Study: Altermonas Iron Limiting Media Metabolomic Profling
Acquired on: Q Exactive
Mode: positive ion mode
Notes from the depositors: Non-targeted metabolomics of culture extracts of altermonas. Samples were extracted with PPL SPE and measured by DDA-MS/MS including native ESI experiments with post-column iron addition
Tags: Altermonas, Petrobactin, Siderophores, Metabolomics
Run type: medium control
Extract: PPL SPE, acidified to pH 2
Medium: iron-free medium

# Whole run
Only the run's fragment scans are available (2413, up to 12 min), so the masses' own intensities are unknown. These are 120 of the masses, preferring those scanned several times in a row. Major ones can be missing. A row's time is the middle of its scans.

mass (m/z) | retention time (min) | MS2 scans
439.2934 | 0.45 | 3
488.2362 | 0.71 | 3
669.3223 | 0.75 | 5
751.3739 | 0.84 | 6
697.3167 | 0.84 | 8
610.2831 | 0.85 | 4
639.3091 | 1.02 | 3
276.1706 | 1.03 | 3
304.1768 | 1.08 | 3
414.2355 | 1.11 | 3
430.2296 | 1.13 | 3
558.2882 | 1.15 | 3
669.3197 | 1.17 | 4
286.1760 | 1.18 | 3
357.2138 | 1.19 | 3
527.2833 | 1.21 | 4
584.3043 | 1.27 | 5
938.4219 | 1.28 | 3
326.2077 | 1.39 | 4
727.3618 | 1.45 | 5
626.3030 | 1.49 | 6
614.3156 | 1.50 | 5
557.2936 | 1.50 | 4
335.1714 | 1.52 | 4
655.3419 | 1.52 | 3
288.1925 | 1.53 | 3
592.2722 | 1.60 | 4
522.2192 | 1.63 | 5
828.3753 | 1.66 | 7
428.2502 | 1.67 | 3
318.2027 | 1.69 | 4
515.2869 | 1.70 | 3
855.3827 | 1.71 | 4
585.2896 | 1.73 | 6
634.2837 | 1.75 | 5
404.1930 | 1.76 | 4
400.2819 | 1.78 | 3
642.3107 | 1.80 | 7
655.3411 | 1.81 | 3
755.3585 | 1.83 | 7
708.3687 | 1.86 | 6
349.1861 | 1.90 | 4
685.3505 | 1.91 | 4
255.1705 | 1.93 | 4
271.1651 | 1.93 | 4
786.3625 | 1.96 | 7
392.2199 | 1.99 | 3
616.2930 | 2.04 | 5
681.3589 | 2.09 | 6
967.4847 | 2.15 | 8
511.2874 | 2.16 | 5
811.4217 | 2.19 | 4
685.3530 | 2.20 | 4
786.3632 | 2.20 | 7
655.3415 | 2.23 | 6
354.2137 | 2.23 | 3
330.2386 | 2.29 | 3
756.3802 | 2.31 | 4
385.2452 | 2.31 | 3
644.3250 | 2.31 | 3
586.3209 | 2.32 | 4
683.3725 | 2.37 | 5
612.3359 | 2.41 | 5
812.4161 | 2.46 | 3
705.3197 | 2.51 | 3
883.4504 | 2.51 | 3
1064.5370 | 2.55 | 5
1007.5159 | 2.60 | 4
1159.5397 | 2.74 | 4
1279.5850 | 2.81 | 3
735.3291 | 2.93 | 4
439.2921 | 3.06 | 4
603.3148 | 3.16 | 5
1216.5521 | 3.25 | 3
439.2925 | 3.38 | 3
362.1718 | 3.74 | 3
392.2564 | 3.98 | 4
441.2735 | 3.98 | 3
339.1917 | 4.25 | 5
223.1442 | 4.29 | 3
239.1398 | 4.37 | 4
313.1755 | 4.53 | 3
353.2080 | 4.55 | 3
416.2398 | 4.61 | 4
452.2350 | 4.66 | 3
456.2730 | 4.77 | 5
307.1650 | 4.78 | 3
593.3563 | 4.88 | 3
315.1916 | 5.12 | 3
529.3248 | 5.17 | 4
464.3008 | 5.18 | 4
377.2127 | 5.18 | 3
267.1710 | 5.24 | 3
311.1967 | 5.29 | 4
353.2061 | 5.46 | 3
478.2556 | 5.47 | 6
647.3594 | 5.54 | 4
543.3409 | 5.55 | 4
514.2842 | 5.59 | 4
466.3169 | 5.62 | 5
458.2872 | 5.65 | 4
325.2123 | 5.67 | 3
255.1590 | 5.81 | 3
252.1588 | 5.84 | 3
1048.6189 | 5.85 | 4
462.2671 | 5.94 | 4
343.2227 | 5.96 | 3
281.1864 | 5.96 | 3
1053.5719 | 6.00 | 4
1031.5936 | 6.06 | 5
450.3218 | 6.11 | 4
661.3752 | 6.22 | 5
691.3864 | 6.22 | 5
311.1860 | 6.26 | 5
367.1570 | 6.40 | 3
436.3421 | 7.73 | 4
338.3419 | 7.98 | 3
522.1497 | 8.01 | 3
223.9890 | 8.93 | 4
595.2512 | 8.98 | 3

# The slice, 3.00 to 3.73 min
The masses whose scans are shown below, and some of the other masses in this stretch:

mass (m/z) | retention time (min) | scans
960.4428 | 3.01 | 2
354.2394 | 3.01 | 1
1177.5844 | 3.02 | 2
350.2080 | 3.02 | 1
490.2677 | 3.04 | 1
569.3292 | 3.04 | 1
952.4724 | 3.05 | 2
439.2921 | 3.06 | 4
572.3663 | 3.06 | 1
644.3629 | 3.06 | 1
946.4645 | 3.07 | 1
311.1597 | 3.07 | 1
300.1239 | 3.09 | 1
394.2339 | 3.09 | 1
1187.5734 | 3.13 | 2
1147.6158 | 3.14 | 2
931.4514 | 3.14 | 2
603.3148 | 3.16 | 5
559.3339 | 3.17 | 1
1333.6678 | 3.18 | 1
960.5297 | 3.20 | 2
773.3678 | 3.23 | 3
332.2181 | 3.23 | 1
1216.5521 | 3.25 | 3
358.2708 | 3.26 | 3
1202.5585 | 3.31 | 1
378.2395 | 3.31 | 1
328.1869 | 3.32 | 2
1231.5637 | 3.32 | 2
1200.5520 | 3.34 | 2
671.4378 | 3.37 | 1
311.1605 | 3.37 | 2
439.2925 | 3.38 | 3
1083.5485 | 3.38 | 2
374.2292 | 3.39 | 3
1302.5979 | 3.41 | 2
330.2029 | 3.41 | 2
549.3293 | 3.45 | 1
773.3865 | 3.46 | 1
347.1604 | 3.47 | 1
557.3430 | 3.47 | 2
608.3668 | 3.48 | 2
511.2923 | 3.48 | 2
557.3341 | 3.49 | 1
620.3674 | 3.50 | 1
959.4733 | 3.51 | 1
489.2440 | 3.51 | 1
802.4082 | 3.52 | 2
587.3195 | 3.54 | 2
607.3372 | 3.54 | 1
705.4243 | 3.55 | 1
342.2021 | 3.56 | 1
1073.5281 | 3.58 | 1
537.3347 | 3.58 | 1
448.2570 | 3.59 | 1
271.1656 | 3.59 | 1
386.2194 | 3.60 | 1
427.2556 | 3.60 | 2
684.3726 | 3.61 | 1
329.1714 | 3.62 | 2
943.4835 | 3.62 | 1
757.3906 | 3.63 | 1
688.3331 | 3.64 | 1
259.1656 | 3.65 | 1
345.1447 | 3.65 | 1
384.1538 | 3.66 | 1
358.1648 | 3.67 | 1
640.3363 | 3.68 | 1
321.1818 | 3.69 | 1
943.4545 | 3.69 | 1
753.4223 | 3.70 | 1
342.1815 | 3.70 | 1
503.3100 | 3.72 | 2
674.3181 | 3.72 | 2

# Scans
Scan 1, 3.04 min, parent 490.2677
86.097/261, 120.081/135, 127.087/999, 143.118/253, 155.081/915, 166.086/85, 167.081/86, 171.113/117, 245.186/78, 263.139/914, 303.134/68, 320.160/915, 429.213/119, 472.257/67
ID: Likely formula C24H35N5O6 ([M+H]+, ion C24H36N5O6+). Class: Polypeptides.
Fragment ions: 86.097: C5H12N+; 120.081: C8H10N+; 127.087: C6H11N2O+; 143.118: C7H15N2O+; 155.081: C7H11N2O2+; 166.086: C9H12NO2+; 167.081: C8H11N2O2+; 171.113: C8H15N2O2+; 245.186: C12H25N2O3+; 263.139: C14H19N2O3+; 303.134: C16H19N2O4+; 320.160: C16H22N3O4+; 429.213: C22H29N4O5+ (C2H7NO lost); 472.257: C24H34N5O5+ (H2O lost)
Candidates for C24H35N5O6 [M+H]+, with the chance of each: CC(N)C(=O)NC(C(=O)NCC(=O)N1CCCC1C(=O)NC(Cc1ccccc1)C(=O)O)C(C)C (in silico) 0.18; none of these 0.82

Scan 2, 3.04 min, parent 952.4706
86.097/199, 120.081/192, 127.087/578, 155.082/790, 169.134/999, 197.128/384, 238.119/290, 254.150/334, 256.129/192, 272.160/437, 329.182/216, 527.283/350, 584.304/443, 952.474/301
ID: Fragments with one fitting formula: 120.081 C8H10N+, 86.097 C5H12N+.

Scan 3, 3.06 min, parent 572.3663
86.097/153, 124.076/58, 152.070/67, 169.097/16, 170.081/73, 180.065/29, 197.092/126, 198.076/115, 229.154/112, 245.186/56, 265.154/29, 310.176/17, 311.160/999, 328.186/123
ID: Fragments with one fitting formula: 86.097 C5H12N+.

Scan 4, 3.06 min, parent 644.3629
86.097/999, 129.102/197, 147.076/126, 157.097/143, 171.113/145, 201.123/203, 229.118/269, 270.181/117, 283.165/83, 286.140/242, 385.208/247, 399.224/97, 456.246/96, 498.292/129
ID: Likely formula C28H49N7O10 ([M+H]+, ion C28H50N7O10+).
Fragment ions: 86.097: C5H12N+; 129.102: C6H13N2O+; 147.076: C5H11N2O3+; 157.097: C7H13N2O2+; 171.113: C8H15N2O2+; 201.123: C9H17N2O3+; 229.118: C10H17N2O4+; 270.181: C13H24N3O3+; 283.165: C14H23N2O4+; 456.246: C20H34N5O7+; 498.292: C23H40N5O7+

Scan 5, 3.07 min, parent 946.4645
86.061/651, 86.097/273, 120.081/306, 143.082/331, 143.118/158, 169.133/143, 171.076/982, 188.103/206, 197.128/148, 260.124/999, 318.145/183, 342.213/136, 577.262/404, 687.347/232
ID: Fragments with one fitting formula: 171.076 C7H11N2O3+, 143.082 C6H11N2O2+, 120.081 C8H10N+, 86.097 C5H12N+, 86.061 C4H8NO+.

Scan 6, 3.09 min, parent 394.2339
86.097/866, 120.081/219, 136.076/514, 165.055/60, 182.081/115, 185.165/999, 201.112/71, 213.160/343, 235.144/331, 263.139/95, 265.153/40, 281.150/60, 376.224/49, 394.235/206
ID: Likely formula C20H31N3O5 ([M+H]+, ion C20H32N3O5+). A better scan would help confirm this.
Fragment ions: 86.097: C5H12N+; 120.081: C8H10N+; 136.076: C8H10NO+; 165.055: C9H9O3+; 182.081: C9H12NO3+; 185.165: C10H21N2O+; 201.112: C10H17O4+; 213.160: C11H21N2O2+; 235.144: C13H19N2O2+; 263.139: C14H19N2O3+; 281.150: C14H21N2O4+; 376.224: C20H30N3O4+ (H2O lost); 394.235: precursor
Candidates for C20H31N3O5 [M+H]+, with the chance of each: Tyr-Val-Leu, CC(C)CC(NC(=O)C(NC(=O)C(N)Cc1ccc(O)cc1)C(C)C)C(=O)O 0.09; Tyr-Val-Ile, CCC(C)C(NC(=O)C(NC(=O)C(N)Cc1ccc(O)cc1)C(C)C)C(=O)O 0.06; none of these 0.85

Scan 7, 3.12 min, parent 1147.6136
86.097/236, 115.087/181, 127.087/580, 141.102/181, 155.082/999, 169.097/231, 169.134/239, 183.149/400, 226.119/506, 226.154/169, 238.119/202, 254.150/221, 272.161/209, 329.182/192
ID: Fragments with one fitting formula: 115.087 C5H11N2O+, 86.097 C5H12N+.

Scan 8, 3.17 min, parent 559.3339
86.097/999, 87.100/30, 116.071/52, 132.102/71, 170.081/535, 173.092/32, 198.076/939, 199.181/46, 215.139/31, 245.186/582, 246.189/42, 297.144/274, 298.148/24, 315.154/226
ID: Fragments with one fitting formula: 116.071 C5H10NO2+, 86.097 C5H12N+.

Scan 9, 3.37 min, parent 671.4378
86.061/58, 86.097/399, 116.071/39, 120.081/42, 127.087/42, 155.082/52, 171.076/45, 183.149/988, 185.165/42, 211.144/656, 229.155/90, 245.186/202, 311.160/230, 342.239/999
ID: Fragments with one fitting formula: 86.097 C5H12N+, 86.061 C4H8NO+.

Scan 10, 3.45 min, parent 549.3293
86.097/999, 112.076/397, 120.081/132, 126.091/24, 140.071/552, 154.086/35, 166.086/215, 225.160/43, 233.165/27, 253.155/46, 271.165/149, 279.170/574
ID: Fragments with one fitting formula: 120.081 C8H10N+, 112.076 C6H10NO+, 86.097 C5H12N+. Tentative formulas, best first: C26H50N2O8P+, score 0.15; C28H45N4O7+, score 0.12.

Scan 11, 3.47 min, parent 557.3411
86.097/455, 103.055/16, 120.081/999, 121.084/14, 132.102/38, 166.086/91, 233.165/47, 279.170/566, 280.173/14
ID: Fragments with one fitting formula: 120.081 C8H10N+, 86.097 C5H12N+. Tentative formulas, best first: C32H49N2O4S+, score 0.13.

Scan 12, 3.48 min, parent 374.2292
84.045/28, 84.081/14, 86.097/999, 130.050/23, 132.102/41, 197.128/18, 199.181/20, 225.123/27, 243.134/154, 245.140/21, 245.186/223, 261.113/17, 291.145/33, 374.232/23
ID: Tentatively CC(C)CC(NC(=O)C(CC(C)C)NC(=O)CCC(N)C(=O)O)C(=O)O or a related isomer (C17H31N3O6, [M+H]+). Class: Carboxylic acids and derivatives.
Fragment ions: 86.097: C5H12N+; 132.102: C6H14NO2+; 243.134: C11H19N2O4+; 245.186: C12H25N2O3+; 374.232: precursor
Candidates for C17H31N3O6 [M+H]+, with the chance of each: CC(C)CC(NC(=O)C(CC(C)C)NC(=O)CCC(N)C(=O)O)C(=O)O 0.41; CCCCC(NC(=O)C(CC(C)C)NC(=O)CCC(N)C(=O)O)C(=O)O 0.04; none of these 0.55

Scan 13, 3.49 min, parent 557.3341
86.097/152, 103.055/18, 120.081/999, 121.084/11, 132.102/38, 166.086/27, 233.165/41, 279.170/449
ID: Tentatively H-Leu-Phe-OH, CC(C)CC(N)C(=O)NC(Cc1ccccc1)C(=O)O or a related isomer (C15H22N2O3, [2M+H]+). Another ion of the same compound would help confirm this.
Fragment ions: 86.097: C5H12N+; 120.081: C8H10N+; 233.165: C14H21N2O+; 279.170: C15H23N2O3+

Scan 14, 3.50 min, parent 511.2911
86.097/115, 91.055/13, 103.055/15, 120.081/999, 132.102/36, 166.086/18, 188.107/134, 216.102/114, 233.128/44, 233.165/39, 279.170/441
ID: Ion formula probably C28H39N4O5+.
Fragment ions: 86.097: C5H12N+; 120.081: C8H10N+; 188.107: C12H14NO+; 216.102: C13H14NO2+; 233.128: C13H17N2O2+; 279.170: C15H23N2O3+

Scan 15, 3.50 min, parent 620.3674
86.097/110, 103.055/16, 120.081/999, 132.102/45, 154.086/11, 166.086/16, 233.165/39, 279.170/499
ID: Ion formula probably C31H50N5O8+. A better scan would help confirm this.
Fragment ions: 86.097: C5H12N+; 120.081: C8H10N+; 132.102: C6H14NO2+; 279.170: C15H23N2O3+

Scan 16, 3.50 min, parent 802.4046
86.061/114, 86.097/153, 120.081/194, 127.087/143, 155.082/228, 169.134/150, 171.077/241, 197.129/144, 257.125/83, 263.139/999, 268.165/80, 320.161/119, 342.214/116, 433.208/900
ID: Ion formula probably C37H56N9O11+.
Fragment ions: 86.061: C4H8NO+; 86.097: C5H12N+; 120.081: C8H10N+; 127.087: C6H11N2O+; 155.082: C7H11N2O2+; 169.134: C9H17N2O+; 171.077: C7H11N2O3+; 197.129: C10H17N2O2+; 263.139: C14H19N2O3+; 268.165: C13H22N3O3+

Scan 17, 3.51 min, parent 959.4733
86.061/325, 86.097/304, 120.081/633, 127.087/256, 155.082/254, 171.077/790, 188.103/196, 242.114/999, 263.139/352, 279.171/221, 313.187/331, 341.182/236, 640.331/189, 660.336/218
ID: Fragments with one fitting formula: 171.077 C7H11N2O3+, 127.087 C6H11N2O+, 120.081 C8H10N+, 86.097 C5H12N+, 86.061 C4H8NO+.

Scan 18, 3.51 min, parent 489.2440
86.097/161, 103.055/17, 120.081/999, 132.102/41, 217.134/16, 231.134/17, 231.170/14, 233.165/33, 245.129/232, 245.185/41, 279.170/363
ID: Fragments with one fitting formula: 120.081 C8H10N+, 86.097 C5H12N+. Tentative formulas, best first: C22H37N2O10+, score 0.35.

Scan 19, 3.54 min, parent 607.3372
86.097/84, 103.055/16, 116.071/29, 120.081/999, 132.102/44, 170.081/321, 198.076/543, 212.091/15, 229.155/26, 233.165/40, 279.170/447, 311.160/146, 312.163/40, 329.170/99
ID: Fragments with one fitting formula: 120.081 C8H10N+, 86.097 C5H12N+.

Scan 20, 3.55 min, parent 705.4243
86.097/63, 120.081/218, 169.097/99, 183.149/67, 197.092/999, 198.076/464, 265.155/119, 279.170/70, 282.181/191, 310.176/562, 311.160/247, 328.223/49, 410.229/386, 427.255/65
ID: Fragments with one fitting formula: 120.081 C8H10N+, 86.097 C5H12N+.

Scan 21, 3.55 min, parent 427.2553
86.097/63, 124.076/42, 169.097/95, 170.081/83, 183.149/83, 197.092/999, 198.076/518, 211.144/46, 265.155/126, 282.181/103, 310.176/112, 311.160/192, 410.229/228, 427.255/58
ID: Ion formula probably C20H35N4O6+.
Fragment ions: 86.097: C5H12N+; 124.076: C7H10NO+; 169.097: C8H13N2O2+; 170.081: C8H12NO3+; 183.149: C10H19N2O+; 197.092: C9H13N2O3+; 198.076: C9H12NO4+; 211.144: C11H19N2O2+; 265.155: C14H21N2O3+; 282.181: C14H24N3O3+; 310.176: C15H24N3O4+; 311.160: C15H23N2O5+; 410.229: C20H32N3O6+ (NH3 lost); 427.255: precursor

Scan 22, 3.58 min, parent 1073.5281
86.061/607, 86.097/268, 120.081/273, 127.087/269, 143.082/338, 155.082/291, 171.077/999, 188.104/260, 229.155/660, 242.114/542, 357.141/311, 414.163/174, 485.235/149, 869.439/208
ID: Fragments with one fitting formula: 171.077 C7H11N2O3+, 120.081 C8H10N+, 86.097 C5H12N+, 86.061 C4H8NO+.

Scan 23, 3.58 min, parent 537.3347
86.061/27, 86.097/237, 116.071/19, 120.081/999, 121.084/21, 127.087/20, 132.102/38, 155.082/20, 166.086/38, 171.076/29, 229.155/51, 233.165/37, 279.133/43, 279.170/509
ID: Fragments with one fitting formula: 120.081 C8H10N+, 86.097 C5H12N+. Tentative formulas, best first: C29H49N2O5S+, score 0.15.

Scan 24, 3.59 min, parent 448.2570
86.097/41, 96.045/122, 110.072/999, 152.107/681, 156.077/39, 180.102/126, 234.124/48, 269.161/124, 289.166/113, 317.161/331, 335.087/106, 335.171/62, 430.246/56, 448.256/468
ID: Fragments with one fitting formula: 96.045 C5H6NO+.

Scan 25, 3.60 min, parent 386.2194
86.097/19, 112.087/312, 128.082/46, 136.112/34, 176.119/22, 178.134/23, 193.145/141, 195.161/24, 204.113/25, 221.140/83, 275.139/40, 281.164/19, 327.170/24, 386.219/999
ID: Likely formula C20H27N5O3 ([M+H]+, ion C20H28N5O3+).
Fragment ions: 86.097: C5H12N+; 112.087: C5H10N3+; 128.082: C5H10N3O+; 136.112: C9H14N+; 176.119: C10H14N3+; 178.134: C10H16N3+; 193.145: C10H17N4+; 195.161: C10H19N4+; 204.113: C11H14N3O+; 275.139: C15H19N2O3+; 281.164: C18H21N2O+; 327.170: C19H23N2O3+ (CH5N3 lost); 386.219: precursor

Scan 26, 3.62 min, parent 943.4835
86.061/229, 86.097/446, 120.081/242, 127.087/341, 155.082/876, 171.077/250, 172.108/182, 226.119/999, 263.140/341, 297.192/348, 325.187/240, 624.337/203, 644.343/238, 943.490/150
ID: Fragments with one fitting formula: 127.087 C6H11N2O+, 120.081 C8H10N+, 86.097 C5H12N+, 86.061 C4H8NO+.

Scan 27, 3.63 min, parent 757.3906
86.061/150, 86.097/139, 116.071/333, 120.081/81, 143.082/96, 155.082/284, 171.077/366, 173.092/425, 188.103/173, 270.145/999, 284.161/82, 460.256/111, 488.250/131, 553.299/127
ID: Ion formula probably C36H53N8O10+.
Fragment ions: 86.061: C4H8NO+; 86.097: C5H12N+; 116.071: C5H10NO2+; 120.081: C8H10N+; 143.082: C6H11N2O2+; 155.082: C7H11N2O2+; 171.077: C7H11N2O3+; 173.092: C7H13N2O3+; 188.103: C7H14N3O3+

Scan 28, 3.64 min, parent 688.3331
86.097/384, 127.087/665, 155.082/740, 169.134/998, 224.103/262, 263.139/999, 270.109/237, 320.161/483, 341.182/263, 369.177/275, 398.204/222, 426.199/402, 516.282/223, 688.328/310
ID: Fragments with one fitting formula: 127.087 C6H11N2O+, 86.097 C5H12N+.

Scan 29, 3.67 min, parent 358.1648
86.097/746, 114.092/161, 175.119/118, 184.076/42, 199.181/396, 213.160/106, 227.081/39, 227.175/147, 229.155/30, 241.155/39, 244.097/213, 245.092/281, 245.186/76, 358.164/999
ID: Fragments with one fitting formula: 114.092 C6H12NO+, 86.097 C5H12N+.

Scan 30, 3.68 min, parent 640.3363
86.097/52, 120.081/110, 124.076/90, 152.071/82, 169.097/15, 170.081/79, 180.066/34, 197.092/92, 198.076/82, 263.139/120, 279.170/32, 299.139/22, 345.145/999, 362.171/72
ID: Fragments with one fitting formula: 124.076 C7H10NO+, 120.081 C8H10N+, 86.097 C5H12N+.

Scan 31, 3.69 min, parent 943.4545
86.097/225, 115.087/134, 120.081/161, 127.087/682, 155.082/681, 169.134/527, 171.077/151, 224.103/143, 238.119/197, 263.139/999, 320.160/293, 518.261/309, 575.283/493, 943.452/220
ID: Fragments with one fitting formula: 171.077 C7H11N2O3+, 127.087 C6H11N2O+, 120.081 C8H10N+, 115.087 C5H11N2O+, 86.097 C5H12N+.

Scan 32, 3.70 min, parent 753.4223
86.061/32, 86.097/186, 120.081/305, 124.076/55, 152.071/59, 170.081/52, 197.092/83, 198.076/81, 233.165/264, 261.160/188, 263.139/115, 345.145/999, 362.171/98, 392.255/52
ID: Fragments with one fitting formula: 152.071 C8H10NO2+, 120.081 C8H10N+, 86.097 C5H12N+.

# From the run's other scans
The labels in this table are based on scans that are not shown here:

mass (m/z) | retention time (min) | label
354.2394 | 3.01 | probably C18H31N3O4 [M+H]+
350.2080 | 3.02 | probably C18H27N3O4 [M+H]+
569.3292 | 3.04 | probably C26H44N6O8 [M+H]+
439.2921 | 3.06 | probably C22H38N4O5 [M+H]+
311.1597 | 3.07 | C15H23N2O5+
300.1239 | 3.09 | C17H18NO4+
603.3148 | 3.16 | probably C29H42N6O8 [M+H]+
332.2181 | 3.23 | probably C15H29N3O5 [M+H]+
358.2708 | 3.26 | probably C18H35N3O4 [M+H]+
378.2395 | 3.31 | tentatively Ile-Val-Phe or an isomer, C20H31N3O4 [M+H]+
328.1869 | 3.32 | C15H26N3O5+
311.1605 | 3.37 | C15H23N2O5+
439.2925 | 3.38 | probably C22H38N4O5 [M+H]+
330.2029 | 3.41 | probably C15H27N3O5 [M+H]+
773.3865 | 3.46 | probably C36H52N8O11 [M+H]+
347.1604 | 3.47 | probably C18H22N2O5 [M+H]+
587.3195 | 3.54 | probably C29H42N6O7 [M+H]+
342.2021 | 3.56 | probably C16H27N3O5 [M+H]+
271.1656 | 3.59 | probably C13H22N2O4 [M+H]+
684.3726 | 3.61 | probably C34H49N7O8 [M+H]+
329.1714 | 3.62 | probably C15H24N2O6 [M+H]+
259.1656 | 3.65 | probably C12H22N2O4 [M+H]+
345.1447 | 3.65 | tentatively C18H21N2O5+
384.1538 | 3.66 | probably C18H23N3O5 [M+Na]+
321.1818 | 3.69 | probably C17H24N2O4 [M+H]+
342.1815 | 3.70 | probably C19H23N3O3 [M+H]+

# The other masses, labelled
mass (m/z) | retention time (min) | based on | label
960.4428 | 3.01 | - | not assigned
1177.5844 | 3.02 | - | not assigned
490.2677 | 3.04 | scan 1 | probably C24H35N5O6 [M+H]+
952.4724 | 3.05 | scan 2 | not assigned
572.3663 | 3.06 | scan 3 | not assigned
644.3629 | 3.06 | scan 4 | probably C28H49N7O10 [M+H]+
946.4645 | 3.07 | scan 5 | not assigned
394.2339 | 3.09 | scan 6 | probably C20H31N3O5 [M+H]+
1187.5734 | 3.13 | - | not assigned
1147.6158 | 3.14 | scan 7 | not assigned
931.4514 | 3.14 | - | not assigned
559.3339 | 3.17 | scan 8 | not assigned
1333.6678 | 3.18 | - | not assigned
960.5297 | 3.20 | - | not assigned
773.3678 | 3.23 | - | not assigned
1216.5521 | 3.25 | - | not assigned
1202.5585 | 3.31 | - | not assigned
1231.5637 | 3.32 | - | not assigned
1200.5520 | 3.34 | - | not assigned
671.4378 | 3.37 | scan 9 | not assigned
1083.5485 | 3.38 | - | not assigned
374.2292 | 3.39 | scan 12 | tentatively CC(C)CC(NC(=O)C(CC(C)C)NC(=O)CCC(N)C(=O)O)C(=O)O or an isomer, C17H31N3O6 [M+H]+
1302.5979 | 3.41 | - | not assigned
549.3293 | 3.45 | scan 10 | not assigned
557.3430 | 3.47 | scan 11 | not assigned
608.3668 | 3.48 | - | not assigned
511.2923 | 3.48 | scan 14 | tentatively C28H39N4O5+
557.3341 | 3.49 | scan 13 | tentatively H-Leu-Phe-OH or an isomer, C15H22N2O3 [2M+H]+
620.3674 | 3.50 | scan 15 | tentatively C31H50N5O8+
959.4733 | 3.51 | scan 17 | not assigned
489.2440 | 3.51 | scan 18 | not assigned
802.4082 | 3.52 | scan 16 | tentatively C37H56N9O11+
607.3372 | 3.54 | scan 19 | not assigned
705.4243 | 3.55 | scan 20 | not assigned
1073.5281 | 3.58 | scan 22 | not assigned
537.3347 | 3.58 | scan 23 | not assigned
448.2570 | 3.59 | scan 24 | not assigned
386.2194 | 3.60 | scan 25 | probably C20H27N5O3 [M+H]+
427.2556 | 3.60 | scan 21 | tentatively C20H35N4O6+
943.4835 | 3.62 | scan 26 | not assigned
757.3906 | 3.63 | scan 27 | tentatively C36H53N8O10+
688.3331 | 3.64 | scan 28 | not assigned
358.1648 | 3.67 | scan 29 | not assigned
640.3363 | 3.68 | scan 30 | not assigned
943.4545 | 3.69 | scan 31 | not assigned
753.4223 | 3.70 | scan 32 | not assigned
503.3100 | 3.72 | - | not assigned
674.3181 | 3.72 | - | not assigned